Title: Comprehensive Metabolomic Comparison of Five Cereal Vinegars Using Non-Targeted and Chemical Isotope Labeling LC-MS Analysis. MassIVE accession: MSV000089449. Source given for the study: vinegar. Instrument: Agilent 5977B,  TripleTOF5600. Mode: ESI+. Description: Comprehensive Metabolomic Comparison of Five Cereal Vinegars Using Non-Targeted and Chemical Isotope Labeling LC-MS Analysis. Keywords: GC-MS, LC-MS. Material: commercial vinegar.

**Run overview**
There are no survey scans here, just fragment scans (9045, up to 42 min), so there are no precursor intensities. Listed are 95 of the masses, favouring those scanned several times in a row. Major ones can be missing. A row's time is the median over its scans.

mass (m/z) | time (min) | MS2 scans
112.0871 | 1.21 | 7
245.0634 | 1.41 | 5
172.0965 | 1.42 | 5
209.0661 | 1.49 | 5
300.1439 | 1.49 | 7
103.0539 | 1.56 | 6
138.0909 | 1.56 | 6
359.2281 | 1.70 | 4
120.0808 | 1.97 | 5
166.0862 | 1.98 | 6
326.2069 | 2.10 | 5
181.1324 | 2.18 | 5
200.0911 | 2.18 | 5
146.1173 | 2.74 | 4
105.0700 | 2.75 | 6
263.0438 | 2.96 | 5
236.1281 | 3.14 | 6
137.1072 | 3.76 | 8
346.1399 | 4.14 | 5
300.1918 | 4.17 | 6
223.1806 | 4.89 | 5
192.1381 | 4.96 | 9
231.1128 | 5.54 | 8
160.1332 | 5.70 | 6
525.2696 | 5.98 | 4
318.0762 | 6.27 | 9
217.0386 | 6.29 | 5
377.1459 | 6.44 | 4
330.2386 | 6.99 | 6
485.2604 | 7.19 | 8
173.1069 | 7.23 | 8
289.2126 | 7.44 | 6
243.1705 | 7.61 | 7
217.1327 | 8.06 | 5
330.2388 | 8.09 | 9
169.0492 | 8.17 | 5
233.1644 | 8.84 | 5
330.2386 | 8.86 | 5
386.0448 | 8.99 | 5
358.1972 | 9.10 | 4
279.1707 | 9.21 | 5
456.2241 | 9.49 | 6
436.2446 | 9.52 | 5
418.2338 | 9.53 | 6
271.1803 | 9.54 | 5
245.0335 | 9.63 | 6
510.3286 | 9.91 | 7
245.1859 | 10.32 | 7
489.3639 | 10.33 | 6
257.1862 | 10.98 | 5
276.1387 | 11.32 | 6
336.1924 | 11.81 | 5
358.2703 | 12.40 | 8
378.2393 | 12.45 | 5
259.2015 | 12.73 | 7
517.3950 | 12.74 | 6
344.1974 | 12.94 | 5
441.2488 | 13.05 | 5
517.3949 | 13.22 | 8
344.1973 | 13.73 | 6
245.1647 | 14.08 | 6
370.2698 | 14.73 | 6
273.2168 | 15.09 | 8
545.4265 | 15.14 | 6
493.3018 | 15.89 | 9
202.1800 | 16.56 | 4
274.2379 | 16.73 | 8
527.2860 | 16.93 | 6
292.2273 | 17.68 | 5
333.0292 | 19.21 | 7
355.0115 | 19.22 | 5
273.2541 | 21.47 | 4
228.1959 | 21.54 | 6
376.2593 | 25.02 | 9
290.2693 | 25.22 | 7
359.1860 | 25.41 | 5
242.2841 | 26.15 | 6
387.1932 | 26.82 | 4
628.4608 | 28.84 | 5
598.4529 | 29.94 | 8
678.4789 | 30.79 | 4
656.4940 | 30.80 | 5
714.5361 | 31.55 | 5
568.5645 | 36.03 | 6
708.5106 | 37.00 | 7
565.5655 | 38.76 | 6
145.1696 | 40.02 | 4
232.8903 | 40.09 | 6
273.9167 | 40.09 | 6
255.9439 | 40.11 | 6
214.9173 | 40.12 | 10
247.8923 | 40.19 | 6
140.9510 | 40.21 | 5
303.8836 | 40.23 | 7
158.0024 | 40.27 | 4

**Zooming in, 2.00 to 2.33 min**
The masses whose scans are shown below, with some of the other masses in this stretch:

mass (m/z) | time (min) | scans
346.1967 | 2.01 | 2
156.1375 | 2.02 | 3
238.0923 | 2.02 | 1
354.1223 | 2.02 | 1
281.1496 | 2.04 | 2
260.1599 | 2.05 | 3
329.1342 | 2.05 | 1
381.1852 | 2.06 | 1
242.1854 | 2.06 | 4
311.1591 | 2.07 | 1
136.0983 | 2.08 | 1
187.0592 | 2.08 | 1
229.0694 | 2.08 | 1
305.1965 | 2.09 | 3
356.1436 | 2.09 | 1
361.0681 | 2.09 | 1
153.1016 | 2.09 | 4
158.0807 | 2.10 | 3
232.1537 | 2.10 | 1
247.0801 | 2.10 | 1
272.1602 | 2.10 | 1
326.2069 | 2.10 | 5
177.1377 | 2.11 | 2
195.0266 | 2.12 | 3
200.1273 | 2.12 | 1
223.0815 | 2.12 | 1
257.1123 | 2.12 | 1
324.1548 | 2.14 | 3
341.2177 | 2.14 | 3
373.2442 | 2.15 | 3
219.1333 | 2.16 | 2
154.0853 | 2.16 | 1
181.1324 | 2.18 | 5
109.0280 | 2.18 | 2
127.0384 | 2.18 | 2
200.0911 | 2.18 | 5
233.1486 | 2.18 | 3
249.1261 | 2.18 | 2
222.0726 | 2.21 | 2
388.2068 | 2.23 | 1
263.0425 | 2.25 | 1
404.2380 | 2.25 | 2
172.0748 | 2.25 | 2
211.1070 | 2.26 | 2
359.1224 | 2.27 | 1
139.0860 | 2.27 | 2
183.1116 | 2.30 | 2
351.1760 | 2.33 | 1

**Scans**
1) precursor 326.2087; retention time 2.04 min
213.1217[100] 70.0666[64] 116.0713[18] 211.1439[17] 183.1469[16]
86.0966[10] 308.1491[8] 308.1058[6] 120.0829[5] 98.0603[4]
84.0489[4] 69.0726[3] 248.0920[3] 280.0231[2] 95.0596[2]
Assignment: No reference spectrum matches. No formula scored well. Low-mass fragments fit 116.0713 C5H10NO2+, 86.0966 C5H12N+.

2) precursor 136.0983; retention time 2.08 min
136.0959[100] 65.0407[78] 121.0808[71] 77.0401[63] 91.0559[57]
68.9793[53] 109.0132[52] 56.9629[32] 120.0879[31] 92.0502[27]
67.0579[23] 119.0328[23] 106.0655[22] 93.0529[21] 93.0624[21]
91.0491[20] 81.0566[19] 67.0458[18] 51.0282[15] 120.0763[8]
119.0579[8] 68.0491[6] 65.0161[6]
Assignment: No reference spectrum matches. No formula scored well. Low-mass fragments fit 106.0655 C7H8N+, 92.0502 C6H6N+.

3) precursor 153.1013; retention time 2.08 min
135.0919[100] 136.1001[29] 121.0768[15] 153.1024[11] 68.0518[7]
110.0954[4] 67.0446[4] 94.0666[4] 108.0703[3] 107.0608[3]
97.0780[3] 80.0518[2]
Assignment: Tentative composition C8H13N2O+. This spectrum alone may not be enough to confirm it.
Peak assignments: 121.0768 = C7H9N2+ (loss of CH4O); 135.0919 = C8H11N2+ (loss of H2O); 136.1001 = C8H12N2+•; 153.1024 = C8H13N2O+ precursor

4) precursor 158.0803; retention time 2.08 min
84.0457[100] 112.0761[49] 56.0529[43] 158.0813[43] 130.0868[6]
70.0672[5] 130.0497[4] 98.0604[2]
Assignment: Composition C7H12NO3+; not identified further.
Structure candidates for C7H11NO3 [M+H]+, most likely first: 1-ethyl-5-oxopyrrolidine-2-carboxylic acid, CCN1C(=O)CCC1C(=O)O 0.13; something else 0.87
Peak assignments: 84.0457 = C4H6NO+ (loss of C3H6O2); 112.0761 = C6H10NO+ (loss of CH2O2); 130.0497 = C5H8NO3+ (loss of C2H4); 130.0868 = C6H12NO2+ (loss of CO); 158.0813 = C7H12NO3+ precursor

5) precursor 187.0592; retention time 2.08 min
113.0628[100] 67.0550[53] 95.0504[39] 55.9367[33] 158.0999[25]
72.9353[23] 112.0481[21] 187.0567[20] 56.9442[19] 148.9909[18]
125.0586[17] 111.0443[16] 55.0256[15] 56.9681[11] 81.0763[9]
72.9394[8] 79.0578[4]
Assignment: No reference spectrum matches. No formula scored well. Low-mass fragments fit 67.0550 C5H7+.

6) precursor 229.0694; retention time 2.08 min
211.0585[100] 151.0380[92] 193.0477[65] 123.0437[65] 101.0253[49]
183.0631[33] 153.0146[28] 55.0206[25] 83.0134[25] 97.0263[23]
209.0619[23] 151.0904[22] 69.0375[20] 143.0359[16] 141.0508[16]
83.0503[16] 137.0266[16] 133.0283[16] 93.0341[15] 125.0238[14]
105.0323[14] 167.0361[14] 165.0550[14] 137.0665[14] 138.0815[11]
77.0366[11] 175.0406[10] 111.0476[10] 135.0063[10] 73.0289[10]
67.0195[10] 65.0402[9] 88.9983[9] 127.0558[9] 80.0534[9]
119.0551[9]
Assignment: Tentative composition C10H13O6+.

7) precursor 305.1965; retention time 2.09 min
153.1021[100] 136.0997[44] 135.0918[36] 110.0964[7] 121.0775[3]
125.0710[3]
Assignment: The ion at 153.1021 would be the monomer if this is a proton-bound dimer. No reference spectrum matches. Ranked ion formulas (unconfirmed): C16H25N4O2+ 0.22. Low-mass fragments fit 135.0918 C8H11N2+, 110.0964 C7H12N+.

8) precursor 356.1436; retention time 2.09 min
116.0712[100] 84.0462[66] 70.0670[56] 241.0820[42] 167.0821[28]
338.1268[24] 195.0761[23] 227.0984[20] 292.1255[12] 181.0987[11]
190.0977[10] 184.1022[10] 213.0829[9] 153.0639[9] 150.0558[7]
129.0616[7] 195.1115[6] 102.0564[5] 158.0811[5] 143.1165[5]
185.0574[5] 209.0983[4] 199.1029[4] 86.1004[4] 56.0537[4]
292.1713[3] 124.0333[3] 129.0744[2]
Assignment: Composition C15H22N3O7+; not identified further.
Structure candidates, most likely first: Glu-Glu-Pro, NC(CCC(=O)O)C(=O)NC(CCC(=O)O)C(=O)N1CCCC1C(=O)O as [M+H-H2O]+ 0.18; O=C(O)CCC(NC(=O)C1CCC(=O)N1)C(=O)N1CCCC1C(=O)O as [M+H]+ (in silico) 0.13; something else 0.69
Peak assignments: 116.0712 = C5H10NO2+; 150.0558 = C8H8NO2+; 158.0811 = C7H12NO3+; 167.0821 = C8H11N2O2+; 181.0987 = C9H13N2O2+; 185.0574 = C7H9N2O4+; 190.0977 = C10H12N3O+; 195.0761 = C9H11N2O3+; 241.0820 = C10H13N2O5+

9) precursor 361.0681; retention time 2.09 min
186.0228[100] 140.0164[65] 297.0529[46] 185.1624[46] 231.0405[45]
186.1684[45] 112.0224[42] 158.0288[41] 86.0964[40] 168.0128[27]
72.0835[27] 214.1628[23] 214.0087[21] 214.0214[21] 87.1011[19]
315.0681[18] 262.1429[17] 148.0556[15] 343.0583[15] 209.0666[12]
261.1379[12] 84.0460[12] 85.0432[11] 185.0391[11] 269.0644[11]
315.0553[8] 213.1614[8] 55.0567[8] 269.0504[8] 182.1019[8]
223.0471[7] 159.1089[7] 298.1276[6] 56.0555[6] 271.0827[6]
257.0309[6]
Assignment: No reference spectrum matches. Ranked ion formulas (unconfirmed): C13H17N2O8S+ 0.20. Precursor loses H2O to 343.0583, CH2O2 + H2O to 297.0529. Low-mass fragments fit 86.0964 C5H12N+.

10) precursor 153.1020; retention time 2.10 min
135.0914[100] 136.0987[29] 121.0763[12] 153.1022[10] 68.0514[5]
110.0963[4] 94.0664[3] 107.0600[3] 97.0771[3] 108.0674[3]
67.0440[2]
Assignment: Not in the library, but it fragments like 3-Amino-4-methylbenzamide (Cc1ccc(C(N)=O)cc1N) offset by +2.0157 = +H2. (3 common, 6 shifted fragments) Likely C8H12N2O, observed as [M+H]+. Reads as two more hydrogens (a reduced form). The formula is firmer than the structure.
Peak assignments: 94.0664 = C6H8N+ (loss of C2H5NO); 107.0600 = C6H7N2+ (loss of C2H6O); 110.0963 = C7H12N+ (loss of HNCO); 121.0763 = C7H9N2+ (loss of CH4O); 135.0914 = C8H11N2+ (loss of H2O); 136.0987 = C8H12N2+•; 153.1022 = C8H13N2O+ precursor

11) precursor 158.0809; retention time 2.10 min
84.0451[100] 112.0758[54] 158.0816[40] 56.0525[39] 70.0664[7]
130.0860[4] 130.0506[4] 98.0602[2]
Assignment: Composition C7H12NO3+; not identified further.
Structure candidates for C7H11NO3 [M+H]+, most likely first: 1-ethyl-5-oxopyrrolidine-2-carboxylic acid, CCN1C(=O)CCC1C(=O)O 0.13; something else 0.87
Peak assignments: 70.0664 = C4H8N+ (loss of C3H4O3); 84.0451 = C4H6NO+ (loss of C3H6O2); 112.0758 = C6H10NO+ (loss of CH2O2); 130.0506 = C5H8NO3+ (loss of C2H4); 130.0860 = C6H12NO2+ (loss of CO); 158.0816 = C7H12NO3+ precursor

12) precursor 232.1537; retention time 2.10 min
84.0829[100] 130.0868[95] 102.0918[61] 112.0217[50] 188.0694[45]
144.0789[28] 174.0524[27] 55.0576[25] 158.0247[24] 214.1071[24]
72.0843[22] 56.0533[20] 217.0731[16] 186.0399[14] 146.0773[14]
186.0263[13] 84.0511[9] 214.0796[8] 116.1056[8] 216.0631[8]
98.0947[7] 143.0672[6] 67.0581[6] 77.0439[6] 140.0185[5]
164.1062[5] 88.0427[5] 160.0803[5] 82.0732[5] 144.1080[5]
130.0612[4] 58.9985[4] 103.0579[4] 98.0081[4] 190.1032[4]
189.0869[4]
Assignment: Composition C11H22NO4+; not identified further. Much of the strong signal is not assigned to this ion.

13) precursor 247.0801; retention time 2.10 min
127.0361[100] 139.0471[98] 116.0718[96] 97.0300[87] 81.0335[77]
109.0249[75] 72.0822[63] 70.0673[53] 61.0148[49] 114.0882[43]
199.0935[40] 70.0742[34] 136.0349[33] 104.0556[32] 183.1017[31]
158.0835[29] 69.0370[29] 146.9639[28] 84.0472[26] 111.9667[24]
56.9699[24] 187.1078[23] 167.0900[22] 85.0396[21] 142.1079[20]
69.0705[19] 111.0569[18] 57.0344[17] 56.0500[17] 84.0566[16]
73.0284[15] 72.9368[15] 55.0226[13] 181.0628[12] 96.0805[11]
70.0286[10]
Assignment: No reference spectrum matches. No formula scored well. Low-mass fragments fit 142.1079 C5H12N5+, 116.0718 C5H10NO2+, 96.0805 C6H10N+, 85.0396 C3H5N2O+, 73.0284 C3H5O2+, 70.0286 C3H4NO+, 69.0705 C5H9+, 57.0344 C3H5O+, 56.0500 C3H6N+.

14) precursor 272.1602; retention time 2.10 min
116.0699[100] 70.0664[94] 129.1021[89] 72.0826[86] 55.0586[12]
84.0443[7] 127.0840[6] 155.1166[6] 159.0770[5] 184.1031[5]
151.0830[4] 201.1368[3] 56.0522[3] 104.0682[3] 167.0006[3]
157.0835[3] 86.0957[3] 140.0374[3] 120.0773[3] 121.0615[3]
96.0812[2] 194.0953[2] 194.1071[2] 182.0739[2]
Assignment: C12H22N3O4+; most likely C12H21N3O4 as [M+H]+. No structure assigned.
Structure candidates for C12H21N3O4 [M+H]+, most likely first: Val-Gly-Pro, CC(C)C(N)C(=O)NCC(=O)N1CCCC1C(=O)O 0.08; Gly-Val-Pro, CC(C)C(NC(=O)CN)C(=O)N1CCCC1C(=O)O 0.08; something else 0.84
Peak assignments: 70.0664 = C4H8N+; 84.0443 = C4H6NO+; 116.0699 = C5H10NO2+; 129.1021 = C6H13N2O+; 159.0770 = C6H11N2O3+

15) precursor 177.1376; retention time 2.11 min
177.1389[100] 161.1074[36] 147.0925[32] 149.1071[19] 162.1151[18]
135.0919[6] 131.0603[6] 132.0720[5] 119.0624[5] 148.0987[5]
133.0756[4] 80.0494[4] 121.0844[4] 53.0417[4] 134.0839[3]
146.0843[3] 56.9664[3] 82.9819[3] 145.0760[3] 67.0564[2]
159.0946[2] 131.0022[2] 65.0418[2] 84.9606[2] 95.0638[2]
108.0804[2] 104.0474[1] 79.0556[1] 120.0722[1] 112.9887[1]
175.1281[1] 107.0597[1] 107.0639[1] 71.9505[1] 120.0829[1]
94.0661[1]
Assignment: Composition C11H17N2+; not identified further.
Peak assignments: 80.0494 = C5H6N+ (loss of C6H11N); 108.0804 = C7H10N+ (loss of C4H7N); 133.0756 = C8H9N2+ (loss of C3H8); 135.0919 = C8H11N2+ (loss of C3H6); 147.0925 = C9H11N2+ (loss of C2H6); 149.1071 = C9H13N2+ (loss of C2H4); 161.1074 = C10H13N2+ (loss of CH4); 162.1151 = C10H14N2+•; 177.1389 = C11H17N2+ precursor

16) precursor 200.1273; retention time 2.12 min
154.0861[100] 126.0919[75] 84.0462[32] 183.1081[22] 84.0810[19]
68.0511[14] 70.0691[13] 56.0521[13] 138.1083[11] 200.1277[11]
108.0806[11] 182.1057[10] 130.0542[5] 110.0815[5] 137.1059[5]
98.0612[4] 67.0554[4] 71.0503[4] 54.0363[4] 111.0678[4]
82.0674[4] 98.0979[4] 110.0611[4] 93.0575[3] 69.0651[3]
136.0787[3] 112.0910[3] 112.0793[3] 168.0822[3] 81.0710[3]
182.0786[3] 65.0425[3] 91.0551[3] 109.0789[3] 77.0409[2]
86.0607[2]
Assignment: C10H18NO3+; most likely C10H17NO3 as [M+H]+. No structure assigned.
Peak assignments: 67.0554 = C5H7+; 71.0503 = C4H7O+; 84.0810 = C5H10N+; 98.0612 = C5H8NO+; 108.0806 = C7H10N+ (loss of C3H8O3); 126.0919 = C7H12NO+ (loss of C3H6O2); 154.0861 = C8H12NO2+ (loss of C2H6O); 200.1277 = C10H18NO3+ precursor

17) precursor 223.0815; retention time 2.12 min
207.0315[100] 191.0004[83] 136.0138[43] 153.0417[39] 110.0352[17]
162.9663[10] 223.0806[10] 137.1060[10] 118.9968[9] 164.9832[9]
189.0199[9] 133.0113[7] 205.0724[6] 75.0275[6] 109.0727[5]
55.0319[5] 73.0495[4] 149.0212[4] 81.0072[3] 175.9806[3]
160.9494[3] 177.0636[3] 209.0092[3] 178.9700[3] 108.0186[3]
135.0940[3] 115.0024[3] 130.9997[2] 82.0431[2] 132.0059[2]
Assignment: C9H11N4O3+; most likely C9H10N4O3 as [M+H]+. No structure assigned. Much of the strong signal is not assigned to this ion.

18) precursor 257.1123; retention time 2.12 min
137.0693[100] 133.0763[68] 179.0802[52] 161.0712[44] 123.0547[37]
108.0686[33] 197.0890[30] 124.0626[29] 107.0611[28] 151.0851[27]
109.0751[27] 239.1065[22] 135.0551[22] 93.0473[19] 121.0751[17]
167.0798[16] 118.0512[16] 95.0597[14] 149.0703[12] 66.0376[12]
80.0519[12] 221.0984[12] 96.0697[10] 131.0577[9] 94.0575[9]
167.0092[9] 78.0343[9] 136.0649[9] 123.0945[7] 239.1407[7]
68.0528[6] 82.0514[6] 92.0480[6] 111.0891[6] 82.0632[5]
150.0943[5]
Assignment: C11H17N2O5+; most likely C11H16N2O5 as [M+H]+. No structure assigned.
Structure candidates for C11H16N2O5 [M+H]+, most likely first: CC(=O)OCC(O)C(O)C(O)c1cnc(C)cn1 (in silico) 0.13; CC(=O)OCC(O)C(O)C(O)c1cncc(C)n1 (in silico) 0.07; something else 0.80
Peak assignments: 78.0343 = C5H4N+; 95.0597 = C5H7N2+; 107.0611 = C6H7N2+; 108.0686 = C6H8N2+•; 109.0751 = C6H9N2+; 118.0512 = C4H8NO3+; 123.0547 = C6H7N2O+; 124.0626 = C6H8N2O+•; 133.0763 = C8H9N2+; 135.0551 = C7H7N2O+; 149.0703 = C8H9N2O+; 161.0712 = C9H9N2O+

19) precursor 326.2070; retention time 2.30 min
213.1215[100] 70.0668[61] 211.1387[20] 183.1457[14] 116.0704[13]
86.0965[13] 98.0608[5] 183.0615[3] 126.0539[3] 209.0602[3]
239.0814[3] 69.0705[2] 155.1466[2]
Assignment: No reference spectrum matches. No formula scored well. Low-mass fragments fit 116.0704 C5H10NO2+, 86.0965 C5H12N+.

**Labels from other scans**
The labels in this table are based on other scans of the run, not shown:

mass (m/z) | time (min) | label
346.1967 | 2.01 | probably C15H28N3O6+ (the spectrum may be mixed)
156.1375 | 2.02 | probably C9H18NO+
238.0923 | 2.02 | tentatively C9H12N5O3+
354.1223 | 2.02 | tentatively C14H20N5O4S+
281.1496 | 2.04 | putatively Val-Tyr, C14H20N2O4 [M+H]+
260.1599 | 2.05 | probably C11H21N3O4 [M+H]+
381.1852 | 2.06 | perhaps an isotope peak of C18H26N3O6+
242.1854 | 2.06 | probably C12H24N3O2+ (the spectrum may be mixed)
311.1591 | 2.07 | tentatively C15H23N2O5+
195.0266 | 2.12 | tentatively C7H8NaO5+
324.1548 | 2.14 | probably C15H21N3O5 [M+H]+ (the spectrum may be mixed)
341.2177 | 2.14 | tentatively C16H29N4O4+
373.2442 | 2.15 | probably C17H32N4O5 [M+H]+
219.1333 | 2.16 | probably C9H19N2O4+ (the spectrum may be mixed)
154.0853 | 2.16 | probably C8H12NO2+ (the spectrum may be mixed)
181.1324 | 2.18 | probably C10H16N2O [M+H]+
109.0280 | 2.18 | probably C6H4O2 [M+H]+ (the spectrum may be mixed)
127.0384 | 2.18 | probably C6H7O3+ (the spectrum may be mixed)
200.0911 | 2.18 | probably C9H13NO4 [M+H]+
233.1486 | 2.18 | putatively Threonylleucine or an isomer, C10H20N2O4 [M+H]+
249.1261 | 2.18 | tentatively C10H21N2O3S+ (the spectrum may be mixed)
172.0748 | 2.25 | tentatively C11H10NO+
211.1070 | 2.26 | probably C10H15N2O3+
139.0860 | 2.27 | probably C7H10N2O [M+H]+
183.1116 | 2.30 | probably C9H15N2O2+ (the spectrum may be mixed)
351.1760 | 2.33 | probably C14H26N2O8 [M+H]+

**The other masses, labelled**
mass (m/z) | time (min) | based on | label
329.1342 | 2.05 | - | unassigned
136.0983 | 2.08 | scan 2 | unassigned
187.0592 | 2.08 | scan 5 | unassigned
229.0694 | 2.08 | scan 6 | tentatively C10H13O6+
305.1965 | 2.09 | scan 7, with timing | probably [2M+H]+ of the molecule that gives 153.1016 (C8H12N2O)
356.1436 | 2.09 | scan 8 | C15H22N3O7+
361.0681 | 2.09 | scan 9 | unassigned
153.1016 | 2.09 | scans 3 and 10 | probably C8H12N2O [M+H]+
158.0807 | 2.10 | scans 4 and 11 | C7H12NO3+
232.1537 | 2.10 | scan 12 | probably C11H22NO4+ (the spectrum may be mixed)
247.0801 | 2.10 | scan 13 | unassigned
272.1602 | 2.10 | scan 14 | probably C12H21N3O4 [M+H]+
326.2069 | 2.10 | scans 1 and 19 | unassigned
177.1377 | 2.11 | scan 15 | C11H17N2+
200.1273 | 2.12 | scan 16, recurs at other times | probably C10H17NO3 [M+H]+ (perhaps background, or a peak's tail)
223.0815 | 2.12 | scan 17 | probably C9H10N4O3 [M+H]+ (the spectrum may be mixed)
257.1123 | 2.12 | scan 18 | probably C11H16N2O5 [M+H]+
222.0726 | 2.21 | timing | probably [M+Na]+ of the molecule that gives 200.0911 (C9H13NO4)
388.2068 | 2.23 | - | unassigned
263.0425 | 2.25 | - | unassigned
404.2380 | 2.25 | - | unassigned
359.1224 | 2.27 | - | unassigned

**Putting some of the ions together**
- At 2.09 min, 2 masses probably come from one molecule, C8H12N2O: 153.1016 [M+H]+ and 305.1965 [2M+H]+.
- At 2.18 min, 2 masses probably come from one molecule, C9H13NO4: 200.0911 [M+H]+ and 222.0726 [M+Na]+.